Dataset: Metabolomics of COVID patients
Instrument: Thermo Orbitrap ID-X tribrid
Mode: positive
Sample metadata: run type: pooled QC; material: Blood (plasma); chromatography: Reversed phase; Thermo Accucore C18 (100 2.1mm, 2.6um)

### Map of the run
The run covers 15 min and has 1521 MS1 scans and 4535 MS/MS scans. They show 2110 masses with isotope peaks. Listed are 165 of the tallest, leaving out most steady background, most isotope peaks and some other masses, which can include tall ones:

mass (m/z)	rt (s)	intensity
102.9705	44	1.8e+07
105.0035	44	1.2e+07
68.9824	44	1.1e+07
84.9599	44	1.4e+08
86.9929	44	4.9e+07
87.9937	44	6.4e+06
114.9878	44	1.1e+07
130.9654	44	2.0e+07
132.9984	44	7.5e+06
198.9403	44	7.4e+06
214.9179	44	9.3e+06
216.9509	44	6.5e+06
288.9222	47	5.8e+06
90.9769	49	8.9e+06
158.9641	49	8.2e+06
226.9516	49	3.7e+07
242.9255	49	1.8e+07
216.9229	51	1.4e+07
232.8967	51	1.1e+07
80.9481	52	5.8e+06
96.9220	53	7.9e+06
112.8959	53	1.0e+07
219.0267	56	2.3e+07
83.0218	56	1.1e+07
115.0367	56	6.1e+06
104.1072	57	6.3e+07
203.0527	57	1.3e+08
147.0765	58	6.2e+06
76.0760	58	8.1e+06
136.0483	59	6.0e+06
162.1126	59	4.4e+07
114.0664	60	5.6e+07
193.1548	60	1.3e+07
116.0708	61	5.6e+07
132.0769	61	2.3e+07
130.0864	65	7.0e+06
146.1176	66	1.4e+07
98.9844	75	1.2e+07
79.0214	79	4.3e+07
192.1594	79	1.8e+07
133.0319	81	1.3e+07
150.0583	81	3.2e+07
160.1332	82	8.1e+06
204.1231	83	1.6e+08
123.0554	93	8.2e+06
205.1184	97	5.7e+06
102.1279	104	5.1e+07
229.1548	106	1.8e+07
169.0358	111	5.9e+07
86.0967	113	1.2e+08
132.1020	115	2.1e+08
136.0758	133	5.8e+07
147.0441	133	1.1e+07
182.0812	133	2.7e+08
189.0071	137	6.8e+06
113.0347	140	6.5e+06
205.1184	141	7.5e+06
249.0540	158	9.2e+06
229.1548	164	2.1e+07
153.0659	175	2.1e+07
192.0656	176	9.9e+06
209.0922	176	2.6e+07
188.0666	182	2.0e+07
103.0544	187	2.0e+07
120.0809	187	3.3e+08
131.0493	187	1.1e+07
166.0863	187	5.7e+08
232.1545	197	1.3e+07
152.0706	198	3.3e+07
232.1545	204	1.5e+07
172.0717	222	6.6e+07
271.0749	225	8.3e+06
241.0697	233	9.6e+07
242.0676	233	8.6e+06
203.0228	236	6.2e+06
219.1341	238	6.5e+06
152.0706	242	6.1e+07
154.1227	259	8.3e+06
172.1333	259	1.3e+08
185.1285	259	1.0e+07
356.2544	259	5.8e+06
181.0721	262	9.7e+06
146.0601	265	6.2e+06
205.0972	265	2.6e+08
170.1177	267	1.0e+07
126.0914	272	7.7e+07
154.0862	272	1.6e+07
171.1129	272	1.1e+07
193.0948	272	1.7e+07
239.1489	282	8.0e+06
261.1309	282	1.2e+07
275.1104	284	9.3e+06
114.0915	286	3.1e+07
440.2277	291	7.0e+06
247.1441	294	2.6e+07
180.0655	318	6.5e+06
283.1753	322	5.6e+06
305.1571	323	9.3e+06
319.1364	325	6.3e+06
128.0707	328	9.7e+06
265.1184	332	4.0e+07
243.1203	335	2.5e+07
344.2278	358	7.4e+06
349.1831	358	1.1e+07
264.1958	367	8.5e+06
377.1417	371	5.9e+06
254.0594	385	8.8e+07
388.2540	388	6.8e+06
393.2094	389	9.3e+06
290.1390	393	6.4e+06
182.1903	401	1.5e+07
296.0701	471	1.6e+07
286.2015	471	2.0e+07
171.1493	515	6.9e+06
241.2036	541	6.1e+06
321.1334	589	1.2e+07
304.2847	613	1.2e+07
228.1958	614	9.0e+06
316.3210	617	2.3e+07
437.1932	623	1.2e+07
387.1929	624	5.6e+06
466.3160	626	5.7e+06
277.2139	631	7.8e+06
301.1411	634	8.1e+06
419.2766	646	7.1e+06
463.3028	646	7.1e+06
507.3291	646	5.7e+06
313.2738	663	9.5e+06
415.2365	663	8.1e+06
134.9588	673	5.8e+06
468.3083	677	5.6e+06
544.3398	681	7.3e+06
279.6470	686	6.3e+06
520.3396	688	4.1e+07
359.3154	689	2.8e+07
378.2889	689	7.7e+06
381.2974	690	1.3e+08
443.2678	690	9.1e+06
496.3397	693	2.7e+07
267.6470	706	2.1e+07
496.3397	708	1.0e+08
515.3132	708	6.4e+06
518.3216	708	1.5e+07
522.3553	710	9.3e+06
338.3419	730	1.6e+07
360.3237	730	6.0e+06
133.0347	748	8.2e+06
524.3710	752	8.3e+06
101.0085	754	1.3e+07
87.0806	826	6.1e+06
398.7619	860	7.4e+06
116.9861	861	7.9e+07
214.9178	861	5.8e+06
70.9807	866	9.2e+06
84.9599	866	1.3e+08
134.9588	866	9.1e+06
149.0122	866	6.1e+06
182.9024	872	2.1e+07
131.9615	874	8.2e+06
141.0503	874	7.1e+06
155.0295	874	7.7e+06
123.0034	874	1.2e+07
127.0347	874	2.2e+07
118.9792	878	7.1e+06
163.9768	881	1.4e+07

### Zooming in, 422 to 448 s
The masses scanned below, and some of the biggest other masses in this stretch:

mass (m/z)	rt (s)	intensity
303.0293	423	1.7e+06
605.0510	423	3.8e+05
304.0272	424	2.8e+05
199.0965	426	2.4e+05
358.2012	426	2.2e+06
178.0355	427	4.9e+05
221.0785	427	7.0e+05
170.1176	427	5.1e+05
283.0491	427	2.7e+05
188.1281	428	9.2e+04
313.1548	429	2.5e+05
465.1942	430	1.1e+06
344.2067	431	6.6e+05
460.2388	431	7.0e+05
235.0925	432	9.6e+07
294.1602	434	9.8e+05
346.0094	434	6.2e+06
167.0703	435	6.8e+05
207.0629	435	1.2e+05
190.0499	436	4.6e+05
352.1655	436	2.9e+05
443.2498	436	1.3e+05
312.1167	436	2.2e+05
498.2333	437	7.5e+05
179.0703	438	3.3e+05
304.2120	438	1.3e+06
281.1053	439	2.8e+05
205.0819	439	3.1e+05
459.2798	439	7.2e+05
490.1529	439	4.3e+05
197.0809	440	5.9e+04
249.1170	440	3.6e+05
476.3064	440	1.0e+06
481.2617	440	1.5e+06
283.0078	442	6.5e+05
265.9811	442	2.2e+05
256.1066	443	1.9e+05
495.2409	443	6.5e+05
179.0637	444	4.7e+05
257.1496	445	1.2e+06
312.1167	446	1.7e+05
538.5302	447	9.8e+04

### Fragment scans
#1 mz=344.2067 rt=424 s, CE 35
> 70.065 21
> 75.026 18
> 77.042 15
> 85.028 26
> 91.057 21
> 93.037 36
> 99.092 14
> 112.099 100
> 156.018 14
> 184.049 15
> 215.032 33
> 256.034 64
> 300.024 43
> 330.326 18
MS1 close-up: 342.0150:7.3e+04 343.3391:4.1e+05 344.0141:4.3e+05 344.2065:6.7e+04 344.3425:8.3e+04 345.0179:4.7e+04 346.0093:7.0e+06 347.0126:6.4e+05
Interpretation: The ion is C17H30NO6+. This scan alone may not settle the call. Some main peaks are unassigned, so the spectrum may be mixed. The spectrum may be mixed.

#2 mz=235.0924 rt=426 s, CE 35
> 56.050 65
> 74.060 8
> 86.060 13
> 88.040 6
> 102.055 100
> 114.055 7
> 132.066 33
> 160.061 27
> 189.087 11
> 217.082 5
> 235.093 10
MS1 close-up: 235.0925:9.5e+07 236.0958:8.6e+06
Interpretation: [M+H]+ of C8H14N2O6, probably Ethylenediaminetriacetic acid, O=C(O)CNCCN(CC(=O)O)CC(=O)O. Likely class: Carboxylic acids and derivatives.
Assigned peaks:
56.050 C3H6N+
74.060 C3H8NO+
86.060 C4H8NO+
88.040 C3H6NO2+
102.055 C4H8NO2+ (*CCNCC(=O)O)
114.055 C5H8NO2+
132.066 C5H10NO3+
160.061 C6H10NO4+ (*CCN(CC(=O)O)CC(=O)O)
189.087 C7H13N2O4+ loss of CH2O2
217.082 C8H13N2O5+ loss of H2O
235.093 precursor
Chance of each structure for C8H14N2O6 [M+H]+:
0.71 Ethylenediaminetriacetic acid, O=C(O)CNCCN(CC(=O)O)CC(=O)O
0.29 none of these

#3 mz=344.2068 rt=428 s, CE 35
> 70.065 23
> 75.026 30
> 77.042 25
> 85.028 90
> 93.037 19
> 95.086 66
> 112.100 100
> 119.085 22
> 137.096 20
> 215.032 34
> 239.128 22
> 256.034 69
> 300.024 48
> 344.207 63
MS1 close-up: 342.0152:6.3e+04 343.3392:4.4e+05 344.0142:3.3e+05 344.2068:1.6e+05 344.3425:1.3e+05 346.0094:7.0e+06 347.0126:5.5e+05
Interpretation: The ion is C17H30NO6+. This scan alone may not settle the call. Some main peaks are unassigned, so the spectrum may be mixed. The spectrum may be mixed.

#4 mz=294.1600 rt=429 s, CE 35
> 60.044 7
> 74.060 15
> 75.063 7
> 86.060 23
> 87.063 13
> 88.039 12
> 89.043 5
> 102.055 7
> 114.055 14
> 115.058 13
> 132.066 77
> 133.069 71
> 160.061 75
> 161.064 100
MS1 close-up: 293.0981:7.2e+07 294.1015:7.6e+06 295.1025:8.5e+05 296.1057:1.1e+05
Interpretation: Fragments with one fitting formula: 88.039 C3H6NO2+, 86.060 C4H8NO+, 74.060 C3H8NO+, 60.044 C2H6NO+. The spectrum may be mixed.

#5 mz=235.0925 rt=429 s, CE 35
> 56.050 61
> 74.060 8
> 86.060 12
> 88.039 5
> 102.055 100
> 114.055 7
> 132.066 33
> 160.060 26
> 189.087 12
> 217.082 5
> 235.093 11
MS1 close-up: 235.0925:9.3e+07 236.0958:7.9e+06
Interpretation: [M+H]+ of C8H14N2O6, probably Ethylenediaminetriacetic acid, O=C(O)CNCCN(CC(=O)O)CC(=O)O. Likely class: Carboxylic acids and derivatives.
Assigned peaks:
56.050 C3H6N+
74.060 C3H8NO+
86.060 C4H8NO+
88.039 C3H6NO2+
102.055 C4H8NO2+ (*CCNCC(=O)O)
114.055 C5H8NO2+
132.066 C5H10NO3+
160.060 C6H10NO4+ (*CCN(CC(=O)O)CC(=O)O)
189.087 C7H13N2O4+ loss of CH2O2
217.082 C8H13N2O5+ loss of H2O
235.093 precursor
Chance of each structure for C8H14N2O6 [M+H]+:
0.71 Ethylenediaminetriacetic acid, O=C(O)CNCCN(CC(=O)O)CC(=O)O
0.29 none of these

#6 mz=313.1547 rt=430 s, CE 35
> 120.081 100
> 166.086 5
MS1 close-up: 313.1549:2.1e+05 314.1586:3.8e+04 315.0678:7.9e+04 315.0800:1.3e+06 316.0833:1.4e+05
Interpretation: [M+H]+ of C18H20N2O3: Phe-Phe, NC(Cc1ccccc1)C(=O)NC(Cc1ccccc1)C(=O)O, or an isomer much like it. Likely class: Carboxylic acids and derivatives.
Assigned peaks:
120.081 C8H10N+
166.086 C9H12NO2+

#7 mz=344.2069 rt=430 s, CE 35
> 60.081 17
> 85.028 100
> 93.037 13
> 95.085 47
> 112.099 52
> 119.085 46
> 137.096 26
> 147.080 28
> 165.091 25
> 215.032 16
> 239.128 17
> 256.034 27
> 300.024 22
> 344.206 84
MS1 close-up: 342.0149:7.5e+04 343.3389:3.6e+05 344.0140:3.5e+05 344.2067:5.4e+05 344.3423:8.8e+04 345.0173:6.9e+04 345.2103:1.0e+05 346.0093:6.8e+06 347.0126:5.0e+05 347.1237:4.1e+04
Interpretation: Level 3: CAR 10:2;O2 | C17H29NO6 | [M+H]+. Only the carbons, unsaturation and extra oxygens of the chain are known.
Assigned peaks:
60.081 C3H10N+
85.028 C4H5O2+
95.085 C7H11+
119.085 C9H11+
137.096 C9H13O+
147.080 C10H11O+
165.091 C10H13O2+
239.128 C13H19O4+
344.206 precursor

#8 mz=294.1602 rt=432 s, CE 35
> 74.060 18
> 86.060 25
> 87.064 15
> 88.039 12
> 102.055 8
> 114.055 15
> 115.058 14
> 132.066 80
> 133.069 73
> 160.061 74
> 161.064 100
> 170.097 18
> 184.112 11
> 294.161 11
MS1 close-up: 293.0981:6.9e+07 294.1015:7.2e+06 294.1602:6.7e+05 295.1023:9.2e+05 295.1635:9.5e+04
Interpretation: Fragments with one fitting formula: 170.097 C12H12N+, 88.039 C3H6NO2+, 86.060 C4H8NO+, 74.060 C3H8NO+. The spectrum may be mixed.

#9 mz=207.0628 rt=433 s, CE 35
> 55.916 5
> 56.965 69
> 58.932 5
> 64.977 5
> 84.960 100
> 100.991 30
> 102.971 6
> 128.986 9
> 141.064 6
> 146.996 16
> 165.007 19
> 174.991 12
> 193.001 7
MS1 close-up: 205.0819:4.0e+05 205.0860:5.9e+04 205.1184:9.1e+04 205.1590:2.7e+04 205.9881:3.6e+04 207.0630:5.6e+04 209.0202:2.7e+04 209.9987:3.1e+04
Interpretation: Ion formula probably C9H12NaO4+. The call may need more than this one scan. Some main peaks are unassigned, so the spectrum may be mixed.

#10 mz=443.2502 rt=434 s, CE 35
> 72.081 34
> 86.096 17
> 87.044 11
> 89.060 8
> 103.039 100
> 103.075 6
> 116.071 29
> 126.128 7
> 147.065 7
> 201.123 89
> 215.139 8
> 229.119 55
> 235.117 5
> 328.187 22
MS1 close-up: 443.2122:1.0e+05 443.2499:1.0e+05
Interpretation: Ion formula probably C20H35N4O7+. The spectrum may be mixed.
Assigned peaks:
72.081 C4H10N+
86.096 C5H12N+
87.044 C4H7O2+
89.060 C4H9O2+
103.039 C4H7O3+
103.075 C5H11O2+
116.071 C5H10NO2+
126.128 C8H16N+
147.065 C6H11O4+
201.123 C9H17N2O3+
215.139 C10H19N2O3+
229.119 C10H17N2O4+
235.117 C10H19O6+
328.187 C15H26N3O5+

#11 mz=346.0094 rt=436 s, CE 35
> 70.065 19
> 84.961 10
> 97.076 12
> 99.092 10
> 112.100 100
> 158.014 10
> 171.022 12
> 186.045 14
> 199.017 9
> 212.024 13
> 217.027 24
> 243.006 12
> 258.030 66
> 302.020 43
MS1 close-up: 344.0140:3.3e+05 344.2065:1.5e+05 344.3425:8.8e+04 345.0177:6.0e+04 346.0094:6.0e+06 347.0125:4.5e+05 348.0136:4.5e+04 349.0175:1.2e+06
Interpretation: Neutral losses: CO2 to 302.020. Fragments with one fitting formula: 99.092 C5H11N2+, 97.076 C5H9N2+, 70.065 C4H8N+. Often a marker: 70.065 (proline immonium); isomers are possible.

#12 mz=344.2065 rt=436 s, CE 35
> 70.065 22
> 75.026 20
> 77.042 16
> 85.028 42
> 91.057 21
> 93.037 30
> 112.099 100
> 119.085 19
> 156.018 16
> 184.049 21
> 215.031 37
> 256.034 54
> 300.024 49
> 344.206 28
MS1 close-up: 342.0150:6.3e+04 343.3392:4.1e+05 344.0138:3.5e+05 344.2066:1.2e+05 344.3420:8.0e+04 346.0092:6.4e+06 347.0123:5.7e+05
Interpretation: The ion is C17H30NO6+. This scan alone may not settle the call. Some main peaks are unassigned, so the spectrum may be mixed. The spectrum may be mixed.

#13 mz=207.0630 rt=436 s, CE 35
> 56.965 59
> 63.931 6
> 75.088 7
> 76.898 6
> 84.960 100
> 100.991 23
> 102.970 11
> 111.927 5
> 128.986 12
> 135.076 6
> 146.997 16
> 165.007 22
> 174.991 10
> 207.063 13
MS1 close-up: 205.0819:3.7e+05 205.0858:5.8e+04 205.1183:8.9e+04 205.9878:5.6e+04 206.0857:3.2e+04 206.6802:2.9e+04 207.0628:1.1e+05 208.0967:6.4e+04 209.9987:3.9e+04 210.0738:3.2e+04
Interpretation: Ion formula probably C9H12NaO4+. The call may need more than this one scan. Some main peaks are unassigned, so the spectrum may be mixed.

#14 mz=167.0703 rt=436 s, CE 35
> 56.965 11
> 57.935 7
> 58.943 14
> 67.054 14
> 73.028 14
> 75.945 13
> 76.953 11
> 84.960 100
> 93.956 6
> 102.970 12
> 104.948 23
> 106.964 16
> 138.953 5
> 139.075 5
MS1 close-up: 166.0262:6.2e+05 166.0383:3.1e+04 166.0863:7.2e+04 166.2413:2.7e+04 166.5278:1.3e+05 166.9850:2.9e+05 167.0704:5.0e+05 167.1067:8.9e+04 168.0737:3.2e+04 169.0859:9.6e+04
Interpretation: Ion formula probably C9H11O3+. Some main peaks are unassigned, so the spectrum may be mixed. The spectrum may be mixed.

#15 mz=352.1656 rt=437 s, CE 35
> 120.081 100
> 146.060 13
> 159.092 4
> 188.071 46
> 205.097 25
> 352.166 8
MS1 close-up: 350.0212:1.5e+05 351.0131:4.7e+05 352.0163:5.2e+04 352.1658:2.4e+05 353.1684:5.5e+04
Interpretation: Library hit: H-phe-trp-oh; C20H21N3O3; [M+H]+; c1(CC(NC(=O)C(N)Cc2ccccc2)C(=O)O)c[nH]c2ccccc12. Stereochemistry is not determined.
Assigned peaks:
120.081 C8H10N+ phenylalanine immonium
146.060 C9H8NO+
159.092 C10H11N2+ tryptophan immonium
188.071 C11H10NO2+ (*C(Cc1c[nH]c2ccccc12)C(=O)O)
205.097 C11H13N2O2+ (*NC(Cc1c[nH]c2ccccc12)C(=O)O)
352.166 precursor

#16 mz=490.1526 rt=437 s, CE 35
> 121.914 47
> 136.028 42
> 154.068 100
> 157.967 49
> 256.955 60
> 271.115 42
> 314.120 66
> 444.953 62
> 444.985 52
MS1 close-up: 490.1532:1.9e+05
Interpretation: Ion formula probably C24H28NO8S+. Some main peaks are unassigned, so the spectrum may be mixed.

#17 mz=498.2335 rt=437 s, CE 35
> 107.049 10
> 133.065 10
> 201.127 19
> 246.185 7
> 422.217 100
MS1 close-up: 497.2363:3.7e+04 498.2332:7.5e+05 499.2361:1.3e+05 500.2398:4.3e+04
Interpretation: Ion formula probably C24H36NO10+. Likely class: Organooxygen compounds.
Assigned peaks:
107.049 C7H7O+
133.065 C9H9O+
201.127 C14H17O+
246.185 C16H24NO+
422.217 C22H32NO7+ loss of C2H4O3

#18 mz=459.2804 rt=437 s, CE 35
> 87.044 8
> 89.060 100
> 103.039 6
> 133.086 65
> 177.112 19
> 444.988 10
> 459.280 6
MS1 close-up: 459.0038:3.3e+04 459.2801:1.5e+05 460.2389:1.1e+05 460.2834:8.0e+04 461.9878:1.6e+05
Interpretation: Fragments with one fitting formula: 133.086 C6H13O3+, 103.039 C4H7O3+, 89.060 C4H9O2+, 87.044 C4H7O2+. Often a marker: 133.086 (polyethylene glycol unit), 89.060 (polyethylene glycol unit); isomers are possible.

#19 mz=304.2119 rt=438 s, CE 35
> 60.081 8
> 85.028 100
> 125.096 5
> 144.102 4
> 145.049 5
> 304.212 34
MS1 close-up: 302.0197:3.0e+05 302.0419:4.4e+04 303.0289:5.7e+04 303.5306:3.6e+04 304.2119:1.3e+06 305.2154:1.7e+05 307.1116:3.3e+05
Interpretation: [M+H]+ of CAR 8:0;O, C15H29NO5 (rule-based lipid annotation). Only the carbons, unsaturation and extra oxygens of the chain are known.
Assigned peaks:
60.081 C3H10N+
85.028 C4H5O2+
125.096 C8H13O+
144.102 C7H14NO2+
145.049 C6H9O4+
304.212 precursor

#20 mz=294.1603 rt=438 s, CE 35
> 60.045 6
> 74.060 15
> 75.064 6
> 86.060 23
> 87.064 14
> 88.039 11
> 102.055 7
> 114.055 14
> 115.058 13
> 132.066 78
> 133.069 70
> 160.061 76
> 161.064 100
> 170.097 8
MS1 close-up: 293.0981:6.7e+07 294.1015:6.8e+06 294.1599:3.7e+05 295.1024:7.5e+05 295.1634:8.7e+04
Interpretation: Fragments with one fitting formula: 170.097 C12H12N+, 88.039 C3H6NO2+, 86.060 C4H8NO+, 74.060 C3H8NO+, 60.045 C2H6NO+. The spectrum may be mixed.

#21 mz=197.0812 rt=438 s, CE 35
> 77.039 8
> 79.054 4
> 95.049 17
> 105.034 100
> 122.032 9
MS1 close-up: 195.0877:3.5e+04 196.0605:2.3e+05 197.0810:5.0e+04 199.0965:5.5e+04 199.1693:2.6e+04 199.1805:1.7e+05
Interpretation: [M+H]+ of C10H12O4; best candidate, uncertain: 2,3-dihydroxypropyl benzoate, O=C(OCC(O)CO)c1ccccc1.
Assigned peaks:
77.039 C6H5+
79.054 C6H7+
95.049 C6H7O+
105.034 C7H5O+ loss of C3H8O3
Chance of each structure for C10H12O4 [M+H]+:
0.69 2,3-dihydroxypropyl benzoate, O=C(OCC(O)CO)c1ccccc1
0.31 none of these

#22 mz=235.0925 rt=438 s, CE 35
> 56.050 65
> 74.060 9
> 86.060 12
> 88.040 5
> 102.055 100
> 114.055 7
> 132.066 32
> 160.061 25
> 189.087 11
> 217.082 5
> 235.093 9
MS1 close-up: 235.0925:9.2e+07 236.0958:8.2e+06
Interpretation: [M+H]+ of C8H14N2O6, probably Ethylenediaminetriacetic acid, O=C(O)CNCCN(CC(=O)O)CC(=O)O. Likely class: Carboxylic acids and derivatives.
Assigned peaks:
56.050 C3H6N+
74.060 C3H8NO+
86.060 C4H8NO+
88.040 C3H6NO2+
102.055 C4H8NO2+ (*CCNCC(=O)O)
114.055 C5H8NO2+
132.066 C5H10NO3+
160.061 C6H10NO4+ (*CCN(CC(=O)O)CC(=O)O)
189.087 C7H13N2O4+ loss of CH2O2
217.082 C8H13N2O5+ loss of H2O
235.093 precursor
Chance of each structure for C8H14N2O6 [M+H]+:
0.71 Ethylenediaminetriacetic acid, O=C(O)CNCCN(CC(=O)O)CC(=O)O
0.29 none of these

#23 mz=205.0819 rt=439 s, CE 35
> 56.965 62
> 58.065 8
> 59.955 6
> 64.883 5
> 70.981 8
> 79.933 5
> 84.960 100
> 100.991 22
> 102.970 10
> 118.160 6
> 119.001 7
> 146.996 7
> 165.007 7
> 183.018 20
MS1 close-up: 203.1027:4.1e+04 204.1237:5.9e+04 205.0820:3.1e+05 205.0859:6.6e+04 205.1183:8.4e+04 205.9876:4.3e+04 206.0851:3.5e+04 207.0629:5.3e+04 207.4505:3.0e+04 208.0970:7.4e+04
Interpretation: The ion is C7H13N2O5+. This scan alone may not settle the call. Some main peaks are unassigned, so the spectrum may be mixed.

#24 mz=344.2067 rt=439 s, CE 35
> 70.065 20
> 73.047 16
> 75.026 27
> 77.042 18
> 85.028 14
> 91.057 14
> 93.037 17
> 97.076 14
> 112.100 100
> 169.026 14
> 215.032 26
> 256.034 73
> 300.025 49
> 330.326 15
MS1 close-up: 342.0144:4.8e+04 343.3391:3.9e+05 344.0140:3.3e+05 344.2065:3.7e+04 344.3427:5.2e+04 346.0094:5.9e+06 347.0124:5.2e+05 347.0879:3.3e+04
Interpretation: The ion is C17H30NO6+. This scan alone may not settle the call. Some main peaks are unassigned, so the spectrum may be mixed. The spectrum may be mixed.

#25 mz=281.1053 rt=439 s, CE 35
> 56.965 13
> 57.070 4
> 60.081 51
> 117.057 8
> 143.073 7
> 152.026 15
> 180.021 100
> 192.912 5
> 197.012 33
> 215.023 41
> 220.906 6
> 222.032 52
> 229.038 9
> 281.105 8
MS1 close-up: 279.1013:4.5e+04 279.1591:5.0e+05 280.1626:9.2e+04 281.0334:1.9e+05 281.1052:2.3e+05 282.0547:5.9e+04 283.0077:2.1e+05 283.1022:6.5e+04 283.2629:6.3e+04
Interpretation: Ion C14H18ClN2O2+, likely [M]+ of C14H18ClN2O2; structure open.
Assigned peaks:
57.070 C4H9+
60.081 C3H10N+
152.026 C8H7ClN+
180.021 C9H7ClNO+
197.012 C8H6ClN2O2+ loss of C6H12
222.032 C11H9ClNO2+ loss of C3H9N
281.105 precursor
Chance of each structure for C14H18ClN2O2 [M]+:
0.07 C[N+](C)(C)C(Cc1c[nH]c2ccc(Cl)cc12)C(=O)O (in silico)
0.05 C[N+](C)(C)C(Cc1c[nH]c2c(Cl)cccc12)C(=O)O (in silico)
0.88 none of these

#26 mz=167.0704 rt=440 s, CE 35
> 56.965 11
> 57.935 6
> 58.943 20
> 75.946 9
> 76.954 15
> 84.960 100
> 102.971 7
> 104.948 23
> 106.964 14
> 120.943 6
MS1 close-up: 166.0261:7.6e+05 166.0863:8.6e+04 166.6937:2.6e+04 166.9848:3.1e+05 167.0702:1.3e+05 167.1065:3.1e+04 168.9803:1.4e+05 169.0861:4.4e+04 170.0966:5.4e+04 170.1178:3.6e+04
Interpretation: Ion formula probably C9H11O3+. Some main peaks are unassigned, so the spectrum may be mixed. The spectrum may be mixed.

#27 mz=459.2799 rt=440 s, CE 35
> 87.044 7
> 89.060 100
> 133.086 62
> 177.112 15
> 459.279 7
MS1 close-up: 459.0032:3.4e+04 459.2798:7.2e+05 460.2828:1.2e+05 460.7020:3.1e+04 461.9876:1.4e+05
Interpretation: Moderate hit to decaethylene glycol, OCCOCCOCCOCCOCCOCCOCCOCCOCCOCCO; C20H42O11 as [M+H]+. The formula is firmer than the structure. Compound class: Organic oxygen compounds / Organooxygen compounds.
Assigned peaks:
87.044 C4H7O2+
89.060 C4H9O2+
133.086 C6H13O3+
177.112 C8H17O4+
459.279 precursor

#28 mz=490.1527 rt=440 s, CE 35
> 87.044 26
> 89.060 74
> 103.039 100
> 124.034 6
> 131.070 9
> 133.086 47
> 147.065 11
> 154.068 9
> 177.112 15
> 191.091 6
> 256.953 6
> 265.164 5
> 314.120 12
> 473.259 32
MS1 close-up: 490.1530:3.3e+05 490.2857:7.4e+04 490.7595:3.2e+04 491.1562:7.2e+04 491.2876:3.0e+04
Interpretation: Neutral losses: C6H8O6 to 314.120. Fragments with one fitting formula: 147.065 C6H11O4+, 133.086 C6H13O3+, 131.070 C6H11O3+, 103.039 C4H7O3+, 89.060 C4H9O2+, 87.044 C4H7O2+. Often a marker: 133.086 (polyethylene glycol unit), 89.060 (polyethylene glycol unit); isomers are possible.

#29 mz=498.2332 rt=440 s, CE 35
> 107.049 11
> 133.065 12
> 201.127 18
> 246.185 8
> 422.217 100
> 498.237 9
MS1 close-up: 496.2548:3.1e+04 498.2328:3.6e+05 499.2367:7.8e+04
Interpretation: Ion C24H36NO10+, likely [M+H]+ of C24H35NO10; structure open. Likely class: Organooxygen compounds.
Assigned peaks:
107.049 C7H7O+
133.065 C9H9O+
201.127 C14H17O+
246.185 C16H24NO+
422.217 C22H32NO7+ loss of C2H4O3
498.237 precursor

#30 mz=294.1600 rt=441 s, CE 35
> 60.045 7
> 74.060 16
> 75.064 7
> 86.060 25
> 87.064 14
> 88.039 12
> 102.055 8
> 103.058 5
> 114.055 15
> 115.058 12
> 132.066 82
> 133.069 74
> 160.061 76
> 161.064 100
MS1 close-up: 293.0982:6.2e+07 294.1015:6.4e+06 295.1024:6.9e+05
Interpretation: Fragments with one fitting formula: 132.066 C5H10NO3+, 114.055 C5H8NO2+, 88.039 C3H6NO2+, 86.060 C4H8NO+, 74.060 C3H8NO+, 60.045 C2H6NO+. The spectrum may be mixed.

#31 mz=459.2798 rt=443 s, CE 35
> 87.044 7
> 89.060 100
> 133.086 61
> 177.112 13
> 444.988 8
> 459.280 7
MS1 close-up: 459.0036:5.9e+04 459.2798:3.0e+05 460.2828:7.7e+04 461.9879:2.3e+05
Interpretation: [M+H]+ of C20H42O11, probably decaethylene glycol, OCCOCCOCCOCCOCCOCCOCCOCCOCCOCCO. Likely class: Organooxygen compounds.
Assigned peaks:
87.044 C4H7O2+
89.060 C4H9O2+ (*CCOCCO)
133.086 C6H13O3+ (*CCOCCOCCO)
177.112 C8H17O4+ (*CCOCCOCCOCCO)
459.280 precursor
Chance of each structure for C20H42O11 [M+H]+:
0.90 decaethylene glycol, OCCOCCOCCOCCOCCOCCOCCOCCOCCOCCO
0.10 none of these

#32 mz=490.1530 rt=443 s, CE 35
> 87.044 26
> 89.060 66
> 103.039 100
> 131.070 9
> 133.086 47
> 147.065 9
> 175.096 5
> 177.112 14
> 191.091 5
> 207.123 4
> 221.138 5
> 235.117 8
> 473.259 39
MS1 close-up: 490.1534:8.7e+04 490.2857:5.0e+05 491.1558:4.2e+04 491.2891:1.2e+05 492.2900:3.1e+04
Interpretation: Ranked ion formulas (unconfirmed): C24H28NO8S+, score 0.78. If C24H28NO8S+: peaks explained: 235.117 C10H19O6+, 221.138 C10H21O5+, 207.123 C9H19O5+, 191.091 C8H15O5+, 177.112 C8H17O4+, 175.096 C8H15O4+, 147.065 C6H11O4+, 133.086 C6H13O3+, 131.070 C6H11O3+, 103.039 C4H7O3+, 89.060 C4H9O2+, 87.044 C4H7O2+. The spectrum may be mixed.

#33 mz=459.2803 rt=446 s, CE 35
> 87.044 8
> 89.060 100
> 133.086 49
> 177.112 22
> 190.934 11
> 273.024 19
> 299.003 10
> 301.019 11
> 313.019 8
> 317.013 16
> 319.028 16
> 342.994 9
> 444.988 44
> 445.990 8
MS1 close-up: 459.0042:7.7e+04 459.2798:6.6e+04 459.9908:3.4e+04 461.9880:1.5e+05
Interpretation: [M+H]+ of C20H42O11; best candidate, uncertain: decaethylene glycol, OCCOCCOCCOCCOCCOCCOCCOCCOCCOCCO. Likely class: Organooxygen compounds. The spectrum may be mixed.
Assigned peaks:
87.044 C4H7O2+
89.060 C4H9O2+
133.086 C6H13O3+
177.112 C8H17O4+
Chance of each structure for C20H42O11 [M+H]+:
0.70 decaethylene glycol, OCCOCCOCCOCCOCCOCCOCCOCCOCCOCCO
0.30 none of these

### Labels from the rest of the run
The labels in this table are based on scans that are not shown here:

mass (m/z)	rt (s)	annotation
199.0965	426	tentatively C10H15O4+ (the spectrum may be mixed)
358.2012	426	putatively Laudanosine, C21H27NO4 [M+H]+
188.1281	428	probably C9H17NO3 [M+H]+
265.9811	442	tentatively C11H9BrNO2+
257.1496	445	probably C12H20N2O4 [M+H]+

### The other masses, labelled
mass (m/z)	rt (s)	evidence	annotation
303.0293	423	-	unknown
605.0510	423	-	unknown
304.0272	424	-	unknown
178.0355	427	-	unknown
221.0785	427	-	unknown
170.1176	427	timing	probably [M+H-H2O]+ of the molecule that gives 188.1281 (C9H17NO3)
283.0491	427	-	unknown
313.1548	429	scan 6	Phe-Phe or an isomer, C18H20N2O3 [M+H]+
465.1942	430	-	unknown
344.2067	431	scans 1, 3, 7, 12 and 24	CAR 10:2;O2, C17H29NO6 [M+H]+
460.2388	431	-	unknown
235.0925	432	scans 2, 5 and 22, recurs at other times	likely Ethylenediaminetriacetic acid, C8H14N2O6 [M+H]+ (perhaps background, or a peak's tail)
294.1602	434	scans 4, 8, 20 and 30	unknown
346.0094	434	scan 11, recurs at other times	unknown (perhaps background, or a peak's tail)
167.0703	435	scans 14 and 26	tentatively C9H11O3+ (the spectrum may be mixed)
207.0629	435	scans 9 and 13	tentatively C9H12NaO4+ (the spectrum may be mixed)
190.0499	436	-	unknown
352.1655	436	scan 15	putatively H-phe-trp-oh, C20H21N3O3 [M+H]+
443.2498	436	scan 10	tentatively C20H35N4O7+ (the spectrum may be mixed)
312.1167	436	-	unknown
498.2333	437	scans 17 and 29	probably C24H35NO10 [M+H]+
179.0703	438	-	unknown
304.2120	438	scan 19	CAR 8:0;O, C15H29NO5 [M+H]+
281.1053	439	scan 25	probably C14H18ClN2O2 [M]+
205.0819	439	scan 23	probably C7H13N2O5+ (the spectrum may be mixed)
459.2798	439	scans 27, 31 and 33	likely decaethylene glycol, C20H42O11 [M+H]+, usually a lab contaminant
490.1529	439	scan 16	tentatively C24H28NO8S+ (the spectrum may be mixed)
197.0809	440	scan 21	tentatively 2,3-dihydroxypropyl benzoate, C10H12O4 [M+H]+
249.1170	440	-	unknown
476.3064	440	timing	probably [M+NH4]+ of the molecule that gives 459.2798 (likely decaethylene glycol), usually a lab contaminant
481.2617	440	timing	probably [M+Na]+ of the molecule that gives 459.2798 (likely decaethylene glycol), usually a lab contaminant
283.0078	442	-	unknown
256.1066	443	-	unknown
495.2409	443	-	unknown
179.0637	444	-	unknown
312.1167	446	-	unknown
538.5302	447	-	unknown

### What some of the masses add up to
- At 428 s, 2 masses probably come from one molecule, C9H17NO3: 188.1281 [M+H]+ and 170.1176 [M+H-H2O]+.
- At 439 s, 3 masses probably come from one molecule, likely decaethylene glycol (C20H42O11), usually a lab contaminant: 459.2798 [M+H]+, 481.2617 [M+Na]+ and 476.3064 [M+NH4]+.